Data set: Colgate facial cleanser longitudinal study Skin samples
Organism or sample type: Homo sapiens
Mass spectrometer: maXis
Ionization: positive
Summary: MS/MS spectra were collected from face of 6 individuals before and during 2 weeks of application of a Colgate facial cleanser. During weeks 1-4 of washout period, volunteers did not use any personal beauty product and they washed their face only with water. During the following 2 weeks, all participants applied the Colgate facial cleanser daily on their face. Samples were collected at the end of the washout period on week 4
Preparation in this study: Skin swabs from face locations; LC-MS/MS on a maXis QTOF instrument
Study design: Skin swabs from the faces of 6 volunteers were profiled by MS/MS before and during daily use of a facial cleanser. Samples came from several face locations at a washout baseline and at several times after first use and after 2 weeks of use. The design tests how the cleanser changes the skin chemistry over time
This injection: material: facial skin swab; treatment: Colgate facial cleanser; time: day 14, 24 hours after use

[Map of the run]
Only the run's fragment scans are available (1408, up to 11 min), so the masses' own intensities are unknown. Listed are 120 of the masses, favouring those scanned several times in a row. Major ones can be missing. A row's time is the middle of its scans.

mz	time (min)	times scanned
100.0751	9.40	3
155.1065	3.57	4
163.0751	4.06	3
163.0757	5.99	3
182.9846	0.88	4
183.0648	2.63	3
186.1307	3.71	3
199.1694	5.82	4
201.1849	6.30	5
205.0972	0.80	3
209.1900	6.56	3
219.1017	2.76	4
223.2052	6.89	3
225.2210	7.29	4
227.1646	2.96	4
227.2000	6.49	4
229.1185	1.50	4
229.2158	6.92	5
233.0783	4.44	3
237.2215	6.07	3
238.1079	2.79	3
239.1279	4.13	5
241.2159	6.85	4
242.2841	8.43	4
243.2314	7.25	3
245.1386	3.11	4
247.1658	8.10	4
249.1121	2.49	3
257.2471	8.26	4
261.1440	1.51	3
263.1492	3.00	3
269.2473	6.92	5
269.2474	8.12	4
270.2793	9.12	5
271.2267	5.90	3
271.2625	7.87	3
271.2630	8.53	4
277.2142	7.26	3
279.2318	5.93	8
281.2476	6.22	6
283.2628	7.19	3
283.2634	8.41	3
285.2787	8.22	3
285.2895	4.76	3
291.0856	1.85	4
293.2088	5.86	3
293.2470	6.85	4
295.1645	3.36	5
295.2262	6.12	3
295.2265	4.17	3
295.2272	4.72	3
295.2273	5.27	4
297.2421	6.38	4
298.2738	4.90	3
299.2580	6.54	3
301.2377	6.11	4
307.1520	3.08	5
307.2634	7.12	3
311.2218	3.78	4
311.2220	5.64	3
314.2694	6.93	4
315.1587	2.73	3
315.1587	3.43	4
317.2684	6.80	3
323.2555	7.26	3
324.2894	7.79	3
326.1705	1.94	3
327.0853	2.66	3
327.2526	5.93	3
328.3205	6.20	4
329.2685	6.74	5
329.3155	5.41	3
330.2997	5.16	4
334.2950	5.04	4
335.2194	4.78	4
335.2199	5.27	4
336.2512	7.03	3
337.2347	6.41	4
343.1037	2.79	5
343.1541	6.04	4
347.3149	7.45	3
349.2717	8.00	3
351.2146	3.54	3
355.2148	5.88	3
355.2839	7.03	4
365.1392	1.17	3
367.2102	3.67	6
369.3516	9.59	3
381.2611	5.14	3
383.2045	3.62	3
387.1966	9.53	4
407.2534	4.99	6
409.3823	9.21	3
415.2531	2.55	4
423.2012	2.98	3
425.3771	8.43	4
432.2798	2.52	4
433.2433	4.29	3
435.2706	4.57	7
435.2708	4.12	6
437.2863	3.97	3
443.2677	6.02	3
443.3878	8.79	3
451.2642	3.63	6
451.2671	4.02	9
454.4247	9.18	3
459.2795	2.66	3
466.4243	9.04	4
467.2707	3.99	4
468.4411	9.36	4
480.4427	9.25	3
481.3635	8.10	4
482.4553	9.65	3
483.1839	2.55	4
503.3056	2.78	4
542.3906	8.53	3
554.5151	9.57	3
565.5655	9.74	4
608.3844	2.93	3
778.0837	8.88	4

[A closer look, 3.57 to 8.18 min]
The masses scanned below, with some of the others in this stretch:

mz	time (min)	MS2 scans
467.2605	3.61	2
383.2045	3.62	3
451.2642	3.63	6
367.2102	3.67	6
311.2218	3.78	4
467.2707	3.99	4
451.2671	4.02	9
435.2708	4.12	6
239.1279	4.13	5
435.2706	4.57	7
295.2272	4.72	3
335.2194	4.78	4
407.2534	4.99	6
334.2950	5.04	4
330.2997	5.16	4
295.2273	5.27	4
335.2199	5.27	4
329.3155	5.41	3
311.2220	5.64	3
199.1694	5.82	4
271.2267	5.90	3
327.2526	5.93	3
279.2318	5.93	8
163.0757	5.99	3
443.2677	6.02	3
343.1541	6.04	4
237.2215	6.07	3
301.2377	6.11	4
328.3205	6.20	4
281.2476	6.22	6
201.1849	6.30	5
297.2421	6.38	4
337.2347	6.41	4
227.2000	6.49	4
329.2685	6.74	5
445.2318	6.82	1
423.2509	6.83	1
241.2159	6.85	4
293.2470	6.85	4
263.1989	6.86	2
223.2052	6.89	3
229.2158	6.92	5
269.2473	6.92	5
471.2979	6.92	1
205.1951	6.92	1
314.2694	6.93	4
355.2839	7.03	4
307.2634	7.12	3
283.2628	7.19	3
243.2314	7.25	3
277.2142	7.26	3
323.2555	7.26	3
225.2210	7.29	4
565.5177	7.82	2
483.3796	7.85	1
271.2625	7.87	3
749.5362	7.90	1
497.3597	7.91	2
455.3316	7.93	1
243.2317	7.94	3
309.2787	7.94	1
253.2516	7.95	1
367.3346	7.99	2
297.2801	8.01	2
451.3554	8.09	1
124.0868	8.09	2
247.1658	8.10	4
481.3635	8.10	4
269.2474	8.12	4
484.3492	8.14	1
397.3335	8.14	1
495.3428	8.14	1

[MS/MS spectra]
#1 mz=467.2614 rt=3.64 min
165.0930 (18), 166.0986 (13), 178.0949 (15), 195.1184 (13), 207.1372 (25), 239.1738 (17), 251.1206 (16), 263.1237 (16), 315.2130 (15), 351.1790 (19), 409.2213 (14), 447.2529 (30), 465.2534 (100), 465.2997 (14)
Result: Tentative composition C23H40NaO8+. This spectrum alone may not be enough to confirm it.

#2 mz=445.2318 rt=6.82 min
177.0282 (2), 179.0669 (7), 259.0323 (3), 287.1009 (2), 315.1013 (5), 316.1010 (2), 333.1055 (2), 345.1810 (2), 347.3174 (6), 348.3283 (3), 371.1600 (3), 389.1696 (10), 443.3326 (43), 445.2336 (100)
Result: Tentative composition C20H39NaO7P+.

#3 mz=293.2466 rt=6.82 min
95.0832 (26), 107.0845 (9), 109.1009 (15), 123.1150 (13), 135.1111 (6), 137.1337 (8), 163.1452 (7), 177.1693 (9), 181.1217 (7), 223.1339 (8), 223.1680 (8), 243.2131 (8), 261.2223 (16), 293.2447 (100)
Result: Ion formula C19H33O2+; adduct and structure open.

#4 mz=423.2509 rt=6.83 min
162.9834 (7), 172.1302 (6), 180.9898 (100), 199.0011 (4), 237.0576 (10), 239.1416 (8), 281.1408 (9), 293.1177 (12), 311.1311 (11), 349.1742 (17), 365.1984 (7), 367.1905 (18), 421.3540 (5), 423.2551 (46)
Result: C20H40O7P+; most likely C20H39O7P as [M+H]+. No structure assigned. This scan alone may not settle the call.
Assigned peaks:
- 349.1742 C16H30O6P+ (C4H10O lost)
- 239.1416 C10H24O4P+
- 180.9898 C4H6O6P+
Chance of each structure for C20H39O7P [M+H]+:
- dibutyl 2-dibutoxyphosphorylbutanedioate, CCCCOC(=O)CC(C(=O)OCCCC)P(=O)(OCCCC)OCCCC, p=27%
- (1,4-dioctoxy-1,4-dioxobutan-2-yl)phosphonic acid, CCCCCCCCOC(=O)CC(C(=O)OCCCCCCCC)P(=O)(O)O, p=5%
- something else, p=68%

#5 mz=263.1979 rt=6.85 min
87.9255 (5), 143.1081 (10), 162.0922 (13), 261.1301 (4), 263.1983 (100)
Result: Ion formula C15H28NaO2+; adduct and structure open. Another ion of the same compound would help confirm this.

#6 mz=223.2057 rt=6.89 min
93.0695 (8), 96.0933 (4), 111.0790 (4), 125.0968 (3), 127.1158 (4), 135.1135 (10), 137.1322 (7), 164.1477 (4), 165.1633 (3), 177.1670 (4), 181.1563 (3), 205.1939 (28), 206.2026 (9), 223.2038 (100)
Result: [M+H]+ of C15H26O; best candidate, uncertain: Cedrol, CC1CCC2C(C)(C)C3CC12CCC3(C)O.
Assigned peaks:
- 223.2038 precursor
- 205.1939 C15H25+ (H2O lost)
- 165.1633 C12H21+ (C3H6O lost)
- 137.1322 C10H17+ (C5H10O lost)
- 125.0968 C8H13O+ (C7H14 lost)
- 111.0790 C7H11O+
- 93.0695 C7H9+
Chance of each structure for C15H26O [M+H]+:
- Cedrol, CC1CCC2C(C)(C)C3CC12CCC3(C)O, p=57%
- Patchoulol, CC1CCC2(O)C(C)(C)C3CCC2(C)C1C3, p=9%
- 4,6,6,11-tetramethyltricyclo[5.4.0.04,8]undecan-1-ol, CC1CCC2C3C(C)(C)CC2(C)CCC13O, p=6%
- something else, p=28%

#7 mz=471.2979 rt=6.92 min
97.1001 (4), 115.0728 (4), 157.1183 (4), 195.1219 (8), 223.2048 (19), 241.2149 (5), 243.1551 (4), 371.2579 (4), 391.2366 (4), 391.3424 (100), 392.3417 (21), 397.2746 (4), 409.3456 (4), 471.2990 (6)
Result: Tentatively CCCCCCCCCCCCCCOCCOCCOCCOCCOS(=O)(=O)O or a related isomer (C22H46O8S, [M+H]+). This scan alone may not settle the call.
Assigned peaks:
- 471.2990 precursor
- 391.3424 C22H47O5+ (SO3 lost)
- 241.2149 C15H29O2+
- 223.2048 C15H27O+
- 195.1219 C8H19O5+
- 97.1001 C7H13+

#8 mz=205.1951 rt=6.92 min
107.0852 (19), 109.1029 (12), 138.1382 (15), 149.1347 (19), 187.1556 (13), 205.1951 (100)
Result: Appears at about the same time as scan 6, and the two masses fit one molecule, C15H26O, as [M+H]+ there and [M+H-H2O]+ here. So this ion is probably C15H25+.

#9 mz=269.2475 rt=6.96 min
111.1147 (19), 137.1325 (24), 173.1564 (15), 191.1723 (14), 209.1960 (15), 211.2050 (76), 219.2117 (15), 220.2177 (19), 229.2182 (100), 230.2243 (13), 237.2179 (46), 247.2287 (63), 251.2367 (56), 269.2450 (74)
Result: C17H33O2+; most likely C17H32O2 as [M+H]+. No structure assigned.

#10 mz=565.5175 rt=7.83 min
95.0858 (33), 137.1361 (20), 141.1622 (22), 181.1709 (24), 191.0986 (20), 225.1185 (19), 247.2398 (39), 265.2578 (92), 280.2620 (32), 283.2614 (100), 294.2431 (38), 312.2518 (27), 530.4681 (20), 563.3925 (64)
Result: Tentative composition C36H69O4+. Some main peaks are unassigned, so the spectrum may be mixed.

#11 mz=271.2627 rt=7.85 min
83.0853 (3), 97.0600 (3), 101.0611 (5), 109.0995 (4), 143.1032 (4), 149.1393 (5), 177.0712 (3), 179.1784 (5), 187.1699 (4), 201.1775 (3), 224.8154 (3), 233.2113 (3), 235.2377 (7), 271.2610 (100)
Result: Ion formula C17H35O2+; adduct and structure open.

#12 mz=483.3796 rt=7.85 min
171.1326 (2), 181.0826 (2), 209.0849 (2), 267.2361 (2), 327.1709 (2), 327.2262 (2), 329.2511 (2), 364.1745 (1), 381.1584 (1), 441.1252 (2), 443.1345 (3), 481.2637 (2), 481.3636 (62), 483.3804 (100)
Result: Tentative composition C30H52NaO3+.

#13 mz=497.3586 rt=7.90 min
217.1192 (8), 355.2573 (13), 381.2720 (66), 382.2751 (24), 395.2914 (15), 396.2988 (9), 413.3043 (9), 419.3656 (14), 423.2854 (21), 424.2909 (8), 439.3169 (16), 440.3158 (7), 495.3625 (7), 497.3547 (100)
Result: C30H50NaO4+; most likely C30H50O4 as [M+Na]+. No structure assigned. This scan alone may not settle the call.
Assigned peaks:
- 497.3547 precursor
- 423.2854 C26H40NaO3+ (C4H10O lost)
- 355.2573 C22H36NaO2+
- 217.1192 C12H18NaO2+

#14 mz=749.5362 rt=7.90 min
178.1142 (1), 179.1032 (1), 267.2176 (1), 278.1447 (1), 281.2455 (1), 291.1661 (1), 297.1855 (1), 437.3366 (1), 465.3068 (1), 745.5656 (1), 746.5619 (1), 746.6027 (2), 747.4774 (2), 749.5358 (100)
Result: Ion formula C38H78NaO12+; adduct and structure open. Another ion of the same compound would help confirm this.

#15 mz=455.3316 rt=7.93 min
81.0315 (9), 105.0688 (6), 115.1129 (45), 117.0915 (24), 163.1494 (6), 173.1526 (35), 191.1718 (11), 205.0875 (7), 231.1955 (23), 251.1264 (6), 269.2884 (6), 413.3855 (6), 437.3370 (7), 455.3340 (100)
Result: By mass alone: 117.0915 C6H13O2+, 115.1129 C7H15O+. No confident formula. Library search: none.

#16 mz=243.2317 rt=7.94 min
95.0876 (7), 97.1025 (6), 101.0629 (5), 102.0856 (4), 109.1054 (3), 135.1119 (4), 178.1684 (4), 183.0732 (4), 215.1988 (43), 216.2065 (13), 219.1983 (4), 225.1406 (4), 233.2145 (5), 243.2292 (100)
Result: C15H31O2+; most likely C15H30O2 as [M+H]+. No structure assigned. Likely class: Fatty Acyls. This scan alone may not settle the call.
Assigned peaks:
- 243.2292 precursor
- 215.1988 C13H27O2+ (C2H4 lost)
Chance of each structure for C15H30O2 [M+H]+:
- Methyl tetradecanoate, CCCCCCCCCCCCCC(=O)OC, p=19%
- Ethyl tridecanoate, CCCCCCCCCCCCC(=O)OCC, p=7%
- propionyl dodecanoate, CCCCCCCCCCCC(=O)OCCC, p=3%
- something else, p=71%

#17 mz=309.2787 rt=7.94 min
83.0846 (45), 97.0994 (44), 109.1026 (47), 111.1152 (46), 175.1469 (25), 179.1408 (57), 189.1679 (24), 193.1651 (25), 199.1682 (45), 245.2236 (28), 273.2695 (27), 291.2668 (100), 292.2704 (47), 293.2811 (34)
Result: Neutral losses: H2O to 291.2668. By mass alone: 83.0846 C6H11+. No confident formula. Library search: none.

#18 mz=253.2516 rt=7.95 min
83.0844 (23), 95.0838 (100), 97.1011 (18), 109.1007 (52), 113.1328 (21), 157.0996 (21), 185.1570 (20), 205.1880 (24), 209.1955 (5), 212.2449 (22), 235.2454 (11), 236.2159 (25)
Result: C17H33O+; most likely C17H32O as [M+H]+. No structure assigned. Some main peaks are unassigned, so the spectrum may be mixed.

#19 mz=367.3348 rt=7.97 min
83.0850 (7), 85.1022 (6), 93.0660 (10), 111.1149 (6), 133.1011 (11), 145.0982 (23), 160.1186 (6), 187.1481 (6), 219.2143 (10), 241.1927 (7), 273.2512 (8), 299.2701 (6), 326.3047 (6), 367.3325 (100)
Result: Ion formula C27H43+; adduct and structure open. This scan alone may not settle the call.

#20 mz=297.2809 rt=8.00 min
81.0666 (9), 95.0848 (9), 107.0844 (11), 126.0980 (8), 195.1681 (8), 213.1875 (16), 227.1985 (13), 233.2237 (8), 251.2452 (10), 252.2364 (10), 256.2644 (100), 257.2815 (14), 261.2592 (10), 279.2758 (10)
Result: Ion formula C19H37O2+; adduct and structure open. This scan alone may not settle the call. Some main peaks are unassigned, so the spectrum may be mixed.

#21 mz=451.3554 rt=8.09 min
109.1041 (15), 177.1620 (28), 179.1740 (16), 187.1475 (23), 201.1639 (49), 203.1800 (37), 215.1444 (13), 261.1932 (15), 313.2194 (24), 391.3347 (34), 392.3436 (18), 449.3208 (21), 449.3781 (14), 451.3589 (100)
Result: Tentative composition C31H47O2+.

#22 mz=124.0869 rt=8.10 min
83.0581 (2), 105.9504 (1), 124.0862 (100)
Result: Ion formula C6H10N3+; adduct and structure open. This scan alone may not settle the call.

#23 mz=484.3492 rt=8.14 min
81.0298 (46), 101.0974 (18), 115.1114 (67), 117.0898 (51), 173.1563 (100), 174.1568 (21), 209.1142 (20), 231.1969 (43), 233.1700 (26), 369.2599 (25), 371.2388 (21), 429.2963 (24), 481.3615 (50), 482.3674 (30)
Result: Tentative composition C23H50NO9+. This scan alone may not settle the call. Some main peaks are unassigned, so the spectrum may be mixed.

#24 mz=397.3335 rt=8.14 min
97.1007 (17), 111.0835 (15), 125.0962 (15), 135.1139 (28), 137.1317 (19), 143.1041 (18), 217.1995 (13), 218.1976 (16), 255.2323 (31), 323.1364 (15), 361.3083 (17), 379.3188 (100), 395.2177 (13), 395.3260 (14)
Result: Tentative composition C24H45O4+. This scan alone may not settle the call.
Assigned peaks:
- 379.3188 C24H43O3+ (H2O lost)
- 361.3083 C24H41O2+ (2 H2O lost)
- 255.2323 C16H31O2+
- 137.1317 C10H17+
- 125.0962 C8H13O+
- 97.1007 C7H13+

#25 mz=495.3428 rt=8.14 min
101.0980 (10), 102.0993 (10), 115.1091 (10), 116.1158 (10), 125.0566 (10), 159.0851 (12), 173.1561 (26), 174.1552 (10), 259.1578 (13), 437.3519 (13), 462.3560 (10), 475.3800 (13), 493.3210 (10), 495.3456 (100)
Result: Tentative composition C30H48NaO4+. Another ion of the same compound would help confirm this.

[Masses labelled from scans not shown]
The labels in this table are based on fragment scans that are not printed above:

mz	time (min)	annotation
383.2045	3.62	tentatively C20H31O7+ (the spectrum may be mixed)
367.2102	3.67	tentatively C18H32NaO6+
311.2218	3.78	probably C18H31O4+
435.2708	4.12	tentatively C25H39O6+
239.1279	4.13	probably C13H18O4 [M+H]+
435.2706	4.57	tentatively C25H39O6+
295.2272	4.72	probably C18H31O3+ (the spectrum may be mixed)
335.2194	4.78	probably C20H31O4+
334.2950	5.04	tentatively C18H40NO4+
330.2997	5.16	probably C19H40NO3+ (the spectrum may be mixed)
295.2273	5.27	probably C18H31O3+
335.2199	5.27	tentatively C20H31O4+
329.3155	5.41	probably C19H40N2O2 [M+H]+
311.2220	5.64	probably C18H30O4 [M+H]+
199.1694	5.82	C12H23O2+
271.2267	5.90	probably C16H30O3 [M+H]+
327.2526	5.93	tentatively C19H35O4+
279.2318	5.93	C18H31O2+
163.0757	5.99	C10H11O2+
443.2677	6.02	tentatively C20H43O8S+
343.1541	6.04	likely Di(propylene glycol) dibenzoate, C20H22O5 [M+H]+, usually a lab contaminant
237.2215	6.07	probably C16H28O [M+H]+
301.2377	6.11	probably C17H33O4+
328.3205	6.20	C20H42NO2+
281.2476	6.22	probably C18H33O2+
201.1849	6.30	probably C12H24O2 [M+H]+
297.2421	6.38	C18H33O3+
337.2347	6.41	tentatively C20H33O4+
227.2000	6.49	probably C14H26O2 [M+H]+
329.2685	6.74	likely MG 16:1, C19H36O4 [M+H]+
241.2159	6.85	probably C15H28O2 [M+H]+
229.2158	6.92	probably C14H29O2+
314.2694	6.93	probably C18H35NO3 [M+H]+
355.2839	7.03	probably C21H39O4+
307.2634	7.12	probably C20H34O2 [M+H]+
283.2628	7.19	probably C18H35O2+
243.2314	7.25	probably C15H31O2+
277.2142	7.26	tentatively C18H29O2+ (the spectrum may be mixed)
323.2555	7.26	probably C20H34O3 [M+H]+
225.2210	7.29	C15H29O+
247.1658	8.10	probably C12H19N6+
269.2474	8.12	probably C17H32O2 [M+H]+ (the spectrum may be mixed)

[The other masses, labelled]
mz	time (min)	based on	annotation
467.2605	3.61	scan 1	tentatively C23H40NaO8+
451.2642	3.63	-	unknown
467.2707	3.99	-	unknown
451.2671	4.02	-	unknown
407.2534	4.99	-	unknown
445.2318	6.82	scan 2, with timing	probably [M+Na]+ of the molecule that gives 423.2509 (C20H39O7P)
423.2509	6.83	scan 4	probably C20H39O7P [M+H]+
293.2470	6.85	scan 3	probably C19H33O2+
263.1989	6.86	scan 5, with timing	probably [M+Na]+ of the molecule that gives 241.2159 (C15H28O2)
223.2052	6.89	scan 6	tentatively Cedrol, C15H26O [M+H]+
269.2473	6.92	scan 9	probably C17H32O2 [M+H]+
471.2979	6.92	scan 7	tentatively CCCCCCCCCCCCCCOCCOCCOCCOCCOS(=O)(=O)O or an isomer, C22H46O8S [M+H]+, usually a lab contaminant
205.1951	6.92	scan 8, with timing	probably [M+H-H2O]+ of the molecule that gives 223.2052 (tentatively Cedrol)
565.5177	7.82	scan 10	tentatively C36H69O4+ (the spectrum may be mixed)
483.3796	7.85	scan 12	tentatively C30H52NaO3+
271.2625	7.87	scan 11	probably C17H35O2+
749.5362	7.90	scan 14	probably C38H78NaO12+
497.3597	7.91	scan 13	probably C30H50O4 [M+Na]+
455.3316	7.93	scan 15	unknown
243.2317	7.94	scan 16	probably C15H30O2 [M+H]+
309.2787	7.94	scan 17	unknown
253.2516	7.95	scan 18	probably C17H32O [M+H]+ (the spectrum may be mixed)
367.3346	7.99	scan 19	probably C27H43+
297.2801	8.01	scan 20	probably C19H37O2+ (the spectrum may be mixed)
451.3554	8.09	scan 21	tentatively C31H47O2+
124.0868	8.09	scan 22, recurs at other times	probably C6H10N3+ (perhaps background, or a peak's tail)
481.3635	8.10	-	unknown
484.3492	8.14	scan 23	tentatively C23H50NO9+ (the spectrum may be mixed)
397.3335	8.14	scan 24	tentatively C24H45O4+
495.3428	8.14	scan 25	tentatively C30H48NaO4+

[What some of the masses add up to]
- At 6.83 min, 2 masses probably come from one molecule, C20H39O7P: 423.2509 [M+H]+ and 445.2318 [M+Na]+.
- At 6.85 min, 2 masses probably come from one molecule, C15H28O2: 241.2159 [M+H]+ and 263.1989 [M+Na]+.
- At 6.89 min, 2 masses probably come from one molecule, tentatively Cedrol (C15H26O): 223.2052 [M+H]+ and 205.1951 [M+H-H2O]+.